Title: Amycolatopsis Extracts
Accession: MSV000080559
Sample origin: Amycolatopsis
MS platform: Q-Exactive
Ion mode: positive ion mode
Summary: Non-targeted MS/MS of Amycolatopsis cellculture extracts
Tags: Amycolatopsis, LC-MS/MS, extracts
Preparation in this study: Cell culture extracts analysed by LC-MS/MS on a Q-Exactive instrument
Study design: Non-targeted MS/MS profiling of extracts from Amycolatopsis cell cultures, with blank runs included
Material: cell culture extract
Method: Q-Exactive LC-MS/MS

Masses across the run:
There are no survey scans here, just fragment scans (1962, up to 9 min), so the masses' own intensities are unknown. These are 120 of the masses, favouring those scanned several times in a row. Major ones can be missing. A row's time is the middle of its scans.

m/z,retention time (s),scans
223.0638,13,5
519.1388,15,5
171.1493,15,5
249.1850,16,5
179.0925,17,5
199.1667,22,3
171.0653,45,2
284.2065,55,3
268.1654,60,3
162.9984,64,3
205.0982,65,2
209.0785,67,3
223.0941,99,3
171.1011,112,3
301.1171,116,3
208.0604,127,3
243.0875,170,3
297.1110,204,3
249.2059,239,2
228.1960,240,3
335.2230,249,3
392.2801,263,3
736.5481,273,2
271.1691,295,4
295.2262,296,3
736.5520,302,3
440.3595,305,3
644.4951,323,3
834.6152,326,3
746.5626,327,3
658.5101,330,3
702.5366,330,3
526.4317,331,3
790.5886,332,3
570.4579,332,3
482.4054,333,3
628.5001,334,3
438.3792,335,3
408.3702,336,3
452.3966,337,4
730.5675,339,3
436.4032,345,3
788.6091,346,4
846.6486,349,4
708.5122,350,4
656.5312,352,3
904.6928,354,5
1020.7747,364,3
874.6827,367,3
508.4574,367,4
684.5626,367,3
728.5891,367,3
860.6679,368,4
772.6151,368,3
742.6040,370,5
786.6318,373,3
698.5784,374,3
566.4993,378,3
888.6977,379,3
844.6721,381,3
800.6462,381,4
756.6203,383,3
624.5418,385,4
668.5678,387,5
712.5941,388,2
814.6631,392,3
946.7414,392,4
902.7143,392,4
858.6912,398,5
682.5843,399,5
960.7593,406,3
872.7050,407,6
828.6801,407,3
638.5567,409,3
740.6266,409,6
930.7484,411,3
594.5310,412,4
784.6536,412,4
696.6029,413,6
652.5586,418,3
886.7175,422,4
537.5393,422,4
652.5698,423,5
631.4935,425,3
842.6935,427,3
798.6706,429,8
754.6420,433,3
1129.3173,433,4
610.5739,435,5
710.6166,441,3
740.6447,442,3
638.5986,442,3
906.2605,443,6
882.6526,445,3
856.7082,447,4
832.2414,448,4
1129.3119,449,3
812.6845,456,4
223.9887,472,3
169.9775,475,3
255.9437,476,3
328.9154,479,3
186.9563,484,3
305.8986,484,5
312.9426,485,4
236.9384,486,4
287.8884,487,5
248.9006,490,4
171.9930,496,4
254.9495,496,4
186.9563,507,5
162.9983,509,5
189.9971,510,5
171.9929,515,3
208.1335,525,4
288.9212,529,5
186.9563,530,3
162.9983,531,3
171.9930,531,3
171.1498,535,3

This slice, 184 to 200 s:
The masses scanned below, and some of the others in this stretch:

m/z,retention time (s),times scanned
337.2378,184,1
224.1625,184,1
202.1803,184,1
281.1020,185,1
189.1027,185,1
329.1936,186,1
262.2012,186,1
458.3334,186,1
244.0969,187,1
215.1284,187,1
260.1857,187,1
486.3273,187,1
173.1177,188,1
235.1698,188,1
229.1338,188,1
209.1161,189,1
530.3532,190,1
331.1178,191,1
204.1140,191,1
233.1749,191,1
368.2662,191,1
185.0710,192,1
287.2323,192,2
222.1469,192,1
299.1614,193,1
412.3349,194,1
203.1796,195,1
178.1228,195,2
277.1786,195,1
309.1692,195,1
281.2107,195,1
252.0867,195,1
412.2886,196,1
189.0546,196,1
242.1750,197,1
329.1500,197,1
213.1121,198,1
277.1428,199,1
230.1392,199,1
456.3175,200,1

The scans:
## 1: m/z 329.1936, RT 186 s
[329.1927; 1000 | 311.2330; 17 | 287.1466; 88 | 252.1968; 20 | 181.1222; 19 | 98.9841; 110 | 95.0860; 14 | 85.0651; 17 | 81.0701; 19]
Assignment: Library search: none. Tentative formulas, best first: C15H30NaO6+ 0.13. Neutral losses: C3H6 to 287.1466. By mass alone: 95.0860 C7H11+, 81.0701 C6H9+.

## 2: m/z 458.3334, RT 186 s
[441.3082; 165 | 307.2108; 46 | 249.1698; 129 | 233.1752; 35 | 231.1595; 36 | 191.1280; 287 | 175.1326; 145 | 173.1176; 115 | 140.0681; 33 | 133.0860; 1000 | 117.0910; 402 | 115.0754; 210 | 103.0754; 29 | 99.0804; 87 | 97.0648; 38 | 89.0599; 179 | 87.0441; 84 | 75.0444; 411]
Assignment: Ion C21H48NO9+, likely [M+NH4]+ of C21H44O9; structure open. (p = 0.97).
Peaks:
441.3082 C21H45O9+
249.1698 C12H25O5+
191.1280 C9H19O4+
175.1326 C9H19O3+
173.1176 C9H17O3+
133.0860 C6H13O3+
117.0910 C6H13O2+
115.0754 C6H11O2+
99.0804 C6H11O+
89.0599 C4H9O2+
87.0441 C4H7O2+
75.0444 C3H7O2+

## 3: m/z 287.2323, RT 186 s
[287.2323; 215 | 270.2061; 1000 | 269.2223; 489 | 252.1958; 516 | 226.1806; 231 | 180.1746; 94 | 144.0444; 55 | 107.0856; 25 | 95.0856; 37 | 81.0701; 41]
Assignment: Ion C15H31N2O3+, likely [M+H]+ of C15H30N2O3; structure open. (p = 0.97).
Peaks:
287.2323 C15H31N2O3+ precursor
270.2061 C15H28NO3+
269.2223 C15H29N2O2+
252.1958 C15H26NO2+
226.1806 C13H24NO2+
180.1746 C12H22N+
81.0701 C6H9+
Chance of each structure for C15H30N2O3 [M+H]+:
NC(=O)CCCCCCCCCCCC(=O)NCCO (in silico) 0.13
none of these 0.87

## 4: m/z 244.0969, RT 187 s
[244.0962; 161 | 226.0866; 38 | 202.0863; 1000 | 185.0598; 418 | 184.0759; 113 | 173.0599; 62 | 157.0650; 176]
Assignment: Ion C14H14NO3+, likely [M+H]+ of C14H13NO3; structure open. (p = 0.93).
Peaks:
244.0962 C14H14NO3+ precursor
202.0863 C12H12NO2+
185.0598 C12H9O2+
184.0759 C12H10NO+
173.0599 C11H9O2+
157.0650 C11H9O+

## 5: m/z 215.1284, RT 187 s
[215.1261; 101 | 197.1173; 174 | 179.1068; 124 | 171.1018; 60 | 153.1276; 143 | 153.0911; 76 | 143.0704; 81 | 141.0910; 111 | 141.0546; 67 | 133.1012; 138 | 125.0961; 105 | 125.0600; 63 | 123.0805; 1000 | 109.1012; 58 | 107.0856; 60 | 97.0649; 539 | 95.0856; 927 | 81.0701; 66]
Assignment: The ion is C11H19O4+. (p = 0.97).
Peaks:
215.1261 C11H19O4+ precursor
197.1173 C11H17O3+
179.1068 C11H15O2+
171.1018 C9H15O3+
153.1276 C10H17O+
153.0911 C9H13O2+
143.0704 C7H11O3+
141.0910 C8H13O2+
141.0546 C7H9O3+
133.1012 C10H13+
125.0961 C8H13O+
125.0600 C7H9O2+
123.0805 C8H11O+
109.1012 C8H13+
107.0856 C8H11+
97.0649 C6H9O+
95.0856 C7H11+
81.0701 C6H9+

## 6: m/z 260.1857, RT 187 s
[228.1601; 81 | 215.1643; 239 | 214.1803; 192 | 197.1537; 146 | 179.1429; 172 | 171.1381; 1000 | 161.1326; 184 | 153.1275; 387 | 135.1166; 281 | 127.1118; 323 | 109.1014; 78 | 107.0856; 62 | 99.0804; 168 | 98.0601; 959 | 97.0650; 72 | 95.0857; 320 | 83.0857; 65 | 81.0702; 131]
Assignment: The ion is C13H26NO4+. (p = 0.98).
Peaks:
228.1601 C12H22NO3+
215.1643 C12H23O3+
214.1803 C12H24NO2+
197.1537 C12H21O2+
179.1429 C12H19O+
171.1381 C10H19O2+
161.1326 C12H17+
153.1275 C10H17O+
135.1166 C10H15+
127.1118 C8H15O+
109.1014 C8H13+
107.0856 C8H11+
99.0804 C6H11O+
98.0601 C5H8NO+
97.0650 C6H9O+
95.0857 C7H11+
83.0857 C6H11+
81.0702 C6H9+

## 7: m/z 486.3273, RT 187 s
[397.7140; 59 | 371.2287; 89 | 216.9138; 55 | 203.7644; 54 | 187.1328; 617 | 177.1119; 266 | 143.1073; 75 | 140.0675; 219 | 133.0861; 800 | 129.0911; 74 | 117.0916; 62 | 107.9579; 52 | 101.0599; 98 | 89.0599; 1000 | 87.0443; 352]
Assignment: Ion C22H48NO10+, likely [M+NH4]+ of C22H44O10; structure open. (p = 0.71). Class: Organooxygen compounds.
Peaks:
371.2287 C16H35O9+
187.1328 C10H19O3+
177.1119 C8H17O4+
143.1073 C8H15O2+
133.0861 C6H13O3+
129.0911 C7H13O2+
117.0916 C6H13O2+
101.0599 C5H9O2+
89.0599 C4H9O2+
87.0443 C4H7O2+

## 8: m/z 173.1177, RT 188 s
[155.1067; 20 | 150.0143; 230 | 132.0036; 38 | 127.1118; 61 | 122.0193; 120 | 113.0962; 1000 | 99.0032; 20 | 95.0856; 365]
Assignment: Ion C9H17O3+, likely [M+H]+ of C9H16O3; structure open. (p = 0.83).
Peaks:
127.1118 C8H15O+
113.0962 C7H13O+
95.0856 C7H11+

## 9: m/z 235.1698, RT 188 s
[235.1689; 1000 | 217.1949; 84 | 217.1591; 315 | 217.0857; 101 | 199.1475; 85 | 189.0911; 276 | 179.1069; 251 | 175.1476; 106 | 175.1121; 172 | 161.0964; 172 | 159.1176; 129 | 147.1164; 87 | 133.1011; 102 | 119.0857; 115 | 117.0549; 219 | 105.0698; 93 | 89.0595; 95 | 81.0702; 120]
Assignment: The ion is C15H23O2+. (p = 1.00).
Peaks:
235.1689 C15H23O2+ precursor
217.1591 C15H21O+
199.1475 C15H19+
179.1069 C11H15O2+
175.1476 C13H19+
175.1121 C12H15O+
161.0964 C11H13O+
159.1176 C12H15+
147.1164 C11H15+
133.1011 C10H13+
119.0857 C9H11+
105.0698 C8H9+
81.0702 C6H9+

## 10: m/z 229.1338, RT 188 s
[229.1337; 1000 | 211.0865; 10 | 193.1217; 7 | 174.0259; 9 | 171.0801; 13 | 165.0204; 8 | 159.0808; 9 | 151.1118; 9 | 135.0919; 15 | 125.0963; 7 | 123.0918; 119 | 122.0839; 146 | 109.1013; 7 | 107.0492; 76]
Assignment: Ion C14H17N2O+, likely [M+H]+ of C14H16N2O; structure open. (p = 0.96).
Peaks:
229.1337 C14H17N2O+ precursor
171.0801 C12H11O+
159.0808 C11H11O+
151.1118 C10H15O+
135.0919 C8H11N2+
123.0918 C7H11N2+
122.0839 C7H10N2+•
109.1013 C8H13+
107.0492 C7H7O+

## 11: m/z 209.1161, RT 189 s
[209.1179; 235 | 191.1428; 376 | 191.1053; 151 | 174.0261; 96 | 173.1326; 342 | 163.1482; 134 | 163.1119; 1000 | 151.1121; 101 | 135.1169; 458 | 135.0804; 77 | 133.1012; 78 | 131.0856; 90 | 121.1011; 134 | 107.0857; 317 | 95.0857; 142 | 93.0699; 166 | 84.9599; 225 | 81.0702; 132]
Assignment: The ion is C12H17O3+. May be an in-source fragment. (p = 1.00).
Peaks:
209.1179 C12H17O3+ precursor
163.1119 C11H15O+
151.1121 C10H15O+
135.1169 C10H15+
135.0804 C9H11O+
133.1012 C10H13+
131.0856 C10H11+
121.1011 C9H13+
107.0857 C8H11+
95.0857 C7H11+
93.0699 C7H9+
81.0702 C6H9+

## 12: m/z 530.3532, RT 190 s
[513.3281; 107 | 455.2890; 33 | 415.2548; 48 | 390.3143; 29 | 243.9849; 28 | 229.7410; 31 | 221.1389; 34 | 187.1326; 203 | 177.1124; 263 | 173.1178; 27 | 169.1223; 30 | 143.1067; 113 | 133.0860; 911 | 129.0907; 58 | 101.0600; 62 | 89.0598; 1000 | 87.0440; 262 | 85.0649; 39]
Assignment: Ion C24H52NO11+, likely [M+NH4]+ of C24H48O11; structure open. (p = 0.98). Class: Organooxygen compounds.
Peaks:
513.3281 C24H49O11+
415.2548 C18H39O10+
187.1326 C10H19O3+
177.1124 C8H17O4+
143.1067 C8H15O2+
133.0860 C6H13O3+
129.0907 C7H13O2+
101.0600 C5H9O2+
89.0598 C4H9O2+
87.0440 C4H7O2+

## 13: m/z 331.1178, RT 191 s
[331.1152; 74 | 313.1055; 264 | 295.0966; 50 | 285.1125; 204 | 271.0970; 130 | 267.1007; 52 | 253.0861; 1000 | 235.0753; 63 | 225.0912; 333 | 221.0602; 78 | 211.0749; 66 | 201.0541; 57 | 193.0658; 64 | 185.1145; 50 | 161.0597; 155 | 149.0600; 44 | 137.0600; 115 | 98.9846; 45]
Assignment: Ion C18H19O6+, likely [M+H]+ of C18H18O6; structure open. (p = 0.92).
Peaks:
331.1152 C18H19O6+ precursor
313.1055 C18H17O5+
295.0966 C18H15O4+
285.1125 C17H17O4+
271.0970 C16H15O4+
267.1007 C17H15O3+
253.0861 C16H13O3+
235.0753 C16H11O2+
225.0912 C15H13O2+
221.0602 C15H9O2+
211.0749 C14H11O2+
201.0541 C12H9O3+
193.0658 C14H9O+
161.0597 C10H9O2+
149.0600 C9H9O2+
137.0600 C8H9O2+
Chance of each structure for C18H18O6 [M+H]+:
Ficusal, COc1cc(C2Oc3c(OC)cc(C=O)cc3C2CO)ccc1O 0.34
COc1cc(O)cc(C2Oc3c(OC)cc(C=O)cc3C2CO)c1 0.05
3,4-bis(4-hydroxy-3-methoxyphenyl)oxolan-2-one, COc1cc(C2COC(=O)C2c2ccc(O)c(OC)c2)ccc1O 0.05
none of these 0.56

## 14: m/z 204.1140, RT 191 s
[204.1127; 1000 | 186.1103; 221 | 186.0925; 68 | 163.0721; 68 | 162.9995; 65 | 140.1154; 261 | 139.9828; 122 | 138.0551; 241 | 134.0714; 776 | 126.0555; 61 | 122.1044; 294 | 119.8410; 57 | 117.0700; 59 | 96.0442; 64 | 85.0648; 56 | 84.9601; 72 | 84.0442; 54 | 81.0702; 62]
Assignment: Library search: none. No confident formula. By mass alone: 117.0700 C9H9+, 84.0442 C4H6NO+, 81.0702 C6H9+.

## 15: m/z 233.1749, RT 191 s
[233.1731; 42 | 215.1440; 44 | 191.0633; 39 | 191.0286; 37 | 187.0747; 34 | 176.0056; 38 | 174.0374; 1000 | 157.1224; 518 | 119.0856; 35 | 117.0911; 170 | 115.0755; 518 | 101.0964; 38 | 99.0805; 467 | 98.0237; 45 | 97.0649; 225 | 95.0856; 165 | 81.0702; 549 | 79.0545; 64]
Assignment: The ion is C12H25O4+. (p = 0.99).
Peaks:
233.1731 C12H25O4+ precursor
157.1224 C9H17O2+
117.0911 C6H13O2+
115.0755 C6H11O2+
99.0805 C6H11O+
97.0649 C6H9O+
95.0856 C7H11+
81.0702 C6H9+
79.0545 C6H7+

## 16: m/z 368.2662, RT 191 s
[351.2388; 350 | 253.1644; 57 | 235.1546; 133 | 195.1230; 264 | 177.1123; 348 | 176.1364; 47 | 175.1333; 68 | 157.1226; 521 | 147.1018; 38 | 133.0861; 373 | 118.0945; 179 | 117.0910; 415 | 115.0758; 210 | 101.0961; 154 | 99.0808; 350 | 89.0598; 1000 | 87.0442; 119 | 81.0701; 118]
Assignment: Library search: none. Tentative formulas, best first: C17H38NO7+ 0.32. Neutral losses: NH3 to 351.2388. By mass alone: 89.0598 C4H9O2+, 87.0442 C4H7O2+, 81.0701 C6H9+. Often a marker: 89.0598 (polyethylene glycol unit); isomers are possible.

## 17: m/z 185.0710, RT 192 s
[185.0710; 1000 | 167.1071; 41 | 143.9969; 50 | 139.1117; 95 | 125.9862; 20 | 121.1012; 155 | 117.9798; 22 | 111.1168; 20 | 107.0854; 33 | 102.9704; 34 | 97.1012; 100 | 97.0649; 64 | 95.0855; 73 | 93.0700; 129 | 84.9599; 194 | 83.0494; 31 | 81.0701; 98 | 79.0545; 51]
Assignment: Tentative composition C11H9N2O+. May be an in-source fragment.

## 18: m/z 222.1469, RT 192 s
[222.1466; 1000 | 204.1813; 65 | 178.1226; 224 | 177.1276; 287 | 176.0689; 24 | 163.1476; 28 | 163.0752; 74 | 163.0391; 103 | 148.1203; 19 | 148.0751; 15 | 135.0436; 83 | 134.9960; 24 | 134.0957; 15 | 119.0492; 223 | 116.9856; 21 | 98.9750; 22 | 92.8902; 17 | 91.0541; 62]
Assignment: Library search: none. No confident formula. By mass alone: 163.1476 C12H19+, 91.0541 C7H7+. Often a marker: 91.0541 (benzyl or tropylium); isomers are possible.

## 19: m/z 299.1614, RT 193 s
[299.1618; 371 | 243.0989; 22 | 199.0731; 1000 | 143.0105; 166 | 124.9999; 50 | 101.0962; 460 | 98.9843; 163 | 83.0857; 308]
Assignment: Level 3: C12H27O6P | [M+H]+ | Bis(2-butoxyethyl) hydrogen phosphate or isomer | CCCCOCCOP(=O)(O)OCCOCCCC.
Peaks:
299.1618 C12H28O6P+ precursor
243.0989 C8H20O6P+
199.0731 C6H16O5P+
143.0105 C2H8O5P+
101.0962 C6H13O+
98.9843 H4O4P+
83.0857 C6H11+

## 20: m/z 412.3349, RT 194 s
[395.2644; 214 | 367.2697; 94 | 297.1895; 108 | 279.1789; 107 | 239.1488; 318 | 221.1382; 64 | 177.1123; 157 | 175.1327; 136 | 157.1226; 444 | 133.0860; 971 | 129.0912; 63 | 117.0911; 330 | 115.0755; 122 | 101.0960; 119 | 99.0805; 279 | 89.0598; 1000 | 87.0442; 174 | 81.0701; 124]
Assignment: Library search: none. No confident formula. By mass alone: 89.0598 C4H9O2+, 87.0442 C4H7O2+, 81.0701 C6H9+. Often a marker: 89.0598 (polyethylene glycol unit); isomers are possible.

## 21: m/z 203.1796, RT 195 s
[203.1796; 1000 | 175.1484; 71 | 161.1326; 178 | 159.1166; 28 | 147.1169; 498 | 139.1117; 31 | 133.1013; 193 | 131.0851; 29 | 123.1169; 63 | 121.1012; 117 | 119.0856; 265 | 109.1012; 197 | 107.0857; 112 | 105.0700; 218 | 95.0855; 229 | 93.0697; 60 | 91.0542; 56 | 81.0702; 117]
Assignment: The ion is C15H23+. (p = 1.00).
Peaks:
203.1796 C15H23+ precursor
175.1484 C13H19+
161.1326 C12H17+
159.1166 C12H15+
147.1169 C11H15+
133.1013 C10H13+
131.0851 C10H11+
123.1169 C9H15+
121.1012 C9H13+
119.0856 C9H11+
109.1012 C8H13+
107.0857 C8H11+
105.0700 C8H9+
95.0855 C7H11+
93.0697 C7H9+
91.0542 C7H7+
81.0702 C6H9+

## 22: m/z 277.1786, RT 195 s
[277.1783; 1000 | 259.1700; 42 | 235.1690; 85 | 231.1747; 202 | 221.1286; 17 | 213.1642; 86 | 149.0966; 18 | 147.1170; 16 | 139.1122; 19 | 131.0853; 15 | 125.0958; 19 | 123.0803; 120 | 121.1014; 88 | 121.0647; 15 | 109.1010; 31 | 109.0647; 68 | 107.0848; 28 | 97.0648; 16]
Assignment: Ion C17H25O3+, likely [M+H]+ of C17H24O3; structure open. (p = 0.94).
Peaks:
277.1783 C17H25O3+ precursor
259.1700 C17H23O2+
235.1690 C15H23O2+
231.1747 C16H23O+
213.1642 C16H21+
149.0966 C10H13O+
147.1170 C11H15+
139.1122 C9H15O+
131.0853 C10H11+
125.0958 C8H13O+
123.0803 C8H11O+
121.1014 C9H13+
121.0647 C8H9O+
109.1010 C8H13+
109.0647 C7H9O+
107.0848 C8H11+
97.0648 C6H9O+
Chance of each structure for C17H24O3 [M+H]+:
13-Keto-8(14)-Podocarpen-18-oic acid, CC1(C(=O)O)CCCC2(C)C3CCC(=O)C=C3CCC12 0.35
CC1(C(=O)O)CCC2C(CCC3=CC(=O)CCC32C)C1 0.04
CC(C)=C1CC(C)(C(=O)O)C23CCCC12CC(=O)CC3 0.03
none of these 0.58

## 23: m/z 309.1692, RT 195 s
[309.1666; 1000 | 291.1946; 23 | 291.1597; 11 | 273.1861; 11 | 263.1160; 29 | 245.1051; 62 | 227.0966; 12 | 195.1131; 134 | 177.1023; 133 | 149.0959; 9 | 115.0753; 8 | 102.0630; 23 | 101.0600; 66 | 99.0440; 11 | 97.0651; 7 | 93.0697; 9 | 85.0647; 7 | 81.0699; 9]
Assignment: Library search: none. No confident formula. By mass alone: 93.0697 C7H9+, 81.0699 C6H9+.

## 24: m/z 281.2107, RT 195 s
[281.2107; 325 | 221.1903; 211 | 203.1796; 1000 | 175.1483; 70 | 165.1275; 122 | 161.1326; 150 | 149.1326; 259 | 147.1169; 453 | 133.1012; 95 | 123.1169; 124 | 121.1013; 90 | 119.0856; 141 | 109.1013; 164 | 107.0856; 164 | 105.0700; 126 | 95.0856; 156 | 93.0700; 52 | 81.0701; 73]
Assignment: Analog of 1-Naphthalenepentanoic acid, decahydro-5-(methoxycarbonyl)-beta,5,8a-trimethyl-2-methylene- (C=C1CCC2C(C)(C(=O)OC)CCCC2(C)C1CCC(C)CC(=O)O); mass difference -70.0419, -C4H6O. That gives C17H28O3 ([M+H]+). Treat the relationship as a lead only.
Peaks:
281.2107 C17H29O3+ precursor
221.1903 C15H25O+
203.1796 C15H23+
175.1483 C13H19+
165.1275 C11H17O+
161.1326 C12H17+
149.1326 C11H17+
147.1169 C11H15+
133.1012 C10H13+
123.1169 C9H15+
121.1013 C9H13+
119.0856 C9H11+
109.1013 C8H13+
107.0856 C8H11+
105.0700 C8H9+
95.0856 C7H11+
93.0700 C7H9+
81.0701 C6H9+

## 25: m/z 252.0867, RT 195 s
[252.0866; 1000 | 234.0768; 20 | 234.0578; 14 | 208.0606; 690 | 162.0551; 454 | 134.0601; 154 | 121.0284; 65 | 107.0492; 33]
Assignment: Ion C12H14NO5+, likely [M+H]+ of C12H13NO5; structure open. (p = 0.86). Class: Carboxylic acids and derivatives.
Peaks:
252.0866 C12H14NO5+ precursor
208.0606 C10H10NO4+
162.0551 C9H8NO2+
134.0601 C8H8NO+
121.0284 C7H5O2+
107.0492 C7H7O+

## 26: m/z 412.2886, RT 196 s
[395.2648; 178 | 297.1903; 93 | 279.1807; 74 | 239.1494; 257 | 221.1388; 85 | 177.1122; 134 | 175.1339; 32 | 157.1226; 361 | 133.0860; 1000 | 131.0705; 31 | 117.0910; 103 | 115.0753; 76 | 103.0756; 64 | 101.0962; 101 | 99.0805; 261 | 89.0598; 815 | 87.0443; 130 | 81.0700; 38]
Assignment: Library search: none. Tentative formulas, best first: C19H42NO8+ 0.39. By mass alone: 89.0598 C4H9O2+, 87.0443 C4H7O2+. Often a marker: 89.0598 (polyethylene glycol unit); isomers are possible.

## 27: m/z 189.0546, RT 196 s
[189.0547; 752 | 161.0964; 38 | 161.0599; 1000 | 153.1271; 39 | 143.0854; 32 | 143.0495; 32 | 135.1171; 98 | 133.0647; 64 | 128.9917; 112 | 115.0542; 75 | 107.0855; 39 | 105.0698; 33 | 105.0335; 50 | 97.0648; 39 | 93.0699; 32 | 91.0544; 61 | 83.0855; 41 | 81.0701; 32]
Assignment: The ion is C11H9O3+. (p = 1.00).
Peaks:
189.0547 C11H9O3+ precursor
161.0599 C10H9O2+
133.0647 C9H9O+
115.0542 C9H7+
105.0335 C7H5O+
91.0544 C7H7+

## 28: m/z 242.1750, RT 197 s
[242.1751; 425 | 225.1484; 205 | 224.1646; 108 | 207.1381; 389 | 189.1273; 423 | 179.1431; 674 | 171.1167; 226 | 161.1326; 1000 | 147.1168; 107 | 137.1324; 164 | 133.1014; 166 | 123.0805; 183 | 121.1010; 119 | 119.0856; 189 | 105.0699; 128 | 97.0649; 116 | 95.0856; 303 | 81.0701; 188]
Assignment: The ion is C13H24NO3+. (p = 0.99).
Peaks:
242.1751 C13H24NO3+ precursor
225.1484 C13H21O3+
224.1646 C13H22NO2+
207.1381 C13H19O2+
189.1273 C13H17O+
179.1431 C12H19O+
171.1167 C13H15+
161.1326 C12H17+
147.1168 C11H15+
137.1324 C10H17+
133.1014 C10H13+
123.0805 C8H11O+
121.1010 C9H13+
119.0856 C9H11+
105.0699 C8H9+
97.0649 C6H9O+
95.0856 C7H11+
81.0701 C6H9+

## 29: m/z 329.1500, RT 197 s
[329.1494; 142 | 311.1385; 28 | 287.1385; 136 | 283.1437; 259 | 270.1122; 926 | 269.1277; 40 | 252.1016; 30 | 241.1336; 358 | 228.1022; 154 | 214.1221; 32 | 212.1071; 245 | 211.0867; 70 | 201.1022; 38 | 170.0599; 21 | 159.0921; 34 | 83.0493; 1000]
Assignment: Ion C18H21N2O4+, likely [M+H]+ of C18H20N2O4; structure open. (p = 0.99). Class: Carboxylic acids and derivatives.
Peaks:
329.1494 C18H21N2O4+ precursor
287.1385 C16H19N2O3+
283.1437 C17H19N2O2+
270.1122 C16H16NO3+
241.1336 C15H17N2O+
228.1022 C14H14NO2+
212.1071 C14H14NO+
211.0867 C13H11N2O+
83.0493 C5H7O+

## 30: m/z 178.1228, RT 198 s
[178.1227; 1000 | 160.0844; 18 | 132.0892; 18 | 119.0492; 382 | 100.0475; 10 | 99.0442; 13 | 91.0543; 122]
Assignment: The ion is C11H16NO+. (p = 0.99).
Peaks:
178.1227 C11H16NO+ precursor
119.0492 C8H7O+
91.0543 C7H7+

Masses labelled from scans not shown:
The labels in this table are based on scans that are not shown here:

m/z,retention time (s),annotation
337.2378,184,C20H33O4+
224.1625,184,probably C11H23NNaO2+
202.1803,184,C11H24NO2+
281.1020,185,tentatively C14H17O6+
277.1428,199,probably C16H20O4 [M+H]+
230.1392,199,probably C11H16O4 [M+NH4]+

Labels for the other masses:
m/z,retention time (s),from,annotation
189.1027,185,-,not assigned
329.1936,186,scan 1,not assigned
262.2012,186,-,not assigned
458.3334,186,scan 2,probably C21H44O9 [M+NH4]+
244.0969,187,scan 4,probably C14H13NO3 [M+H]+
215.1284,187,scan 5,C11H19O4+
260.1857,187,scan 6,C13H26NO4+
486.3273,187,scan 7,probably C22H44O10 [M+NH4]+
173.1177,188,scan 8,probably C9H16O3 [M+H]+
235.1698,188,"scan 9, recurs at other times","C15H23O2+ (perhaps background, or a peak's tail)"
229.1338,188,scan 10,probably C14H16N2O [M+H]+
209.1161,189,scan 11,C12H17O3+
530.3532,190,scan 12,probably C24H48O11 [M+NH4]+
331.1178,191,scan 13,probably C18H18O6 [M+H]+
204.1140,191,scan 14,not assigned
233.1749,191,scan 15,C12H25O4+
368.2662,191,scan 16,not assigned
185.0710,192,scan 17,tentatively C11H9N2O+
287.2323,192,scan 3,probably C15H30N2O3 [M+H]+
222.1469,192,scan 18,not assigned
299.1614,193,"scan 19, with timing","tentatively Bis(2-butoxyethyl) hydrogen phosphate or an isomer, C12H27O6P [M+H]+, usually a lab contaminant, though it may just be [M+Na]+ of the molecule that gives 277.1786 (C17H24O3)"
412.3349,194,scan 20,not assigned
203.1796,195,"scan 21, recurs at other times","C15H23+ (perhaps background, or a peak's tail)"
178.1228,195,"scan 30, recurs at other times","C11H16NO+ (perhaps background, or a peak's tail)"
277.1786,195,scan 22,probably C17H24O3 [M+H]+
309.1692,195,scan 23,not assigned
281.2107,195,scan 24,probably C17H28O3 [M+H]+
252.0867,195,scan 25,probably C12H13NO5 [M+H]+
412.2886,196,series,"likely an ethoxylated polymer, in a series with steps of C2H4O"
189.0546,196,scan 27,C11H9O3+
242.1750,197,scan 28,C13H24NO3+
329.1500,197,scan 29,probably C18H20N2O4 [M+H]+
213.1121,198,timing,probably [M+H]+ of the molecule that gives 230.1392 (C11H16O4)
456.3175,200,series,"likely an ethoxylated polymer, in a series with steps of C2H4O"

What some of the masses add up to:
- At 199 s, 2 masses probably come from one molecule, C11H16O4: 230.1392 [M+NH4]+ and 213.1121 [M+H]+.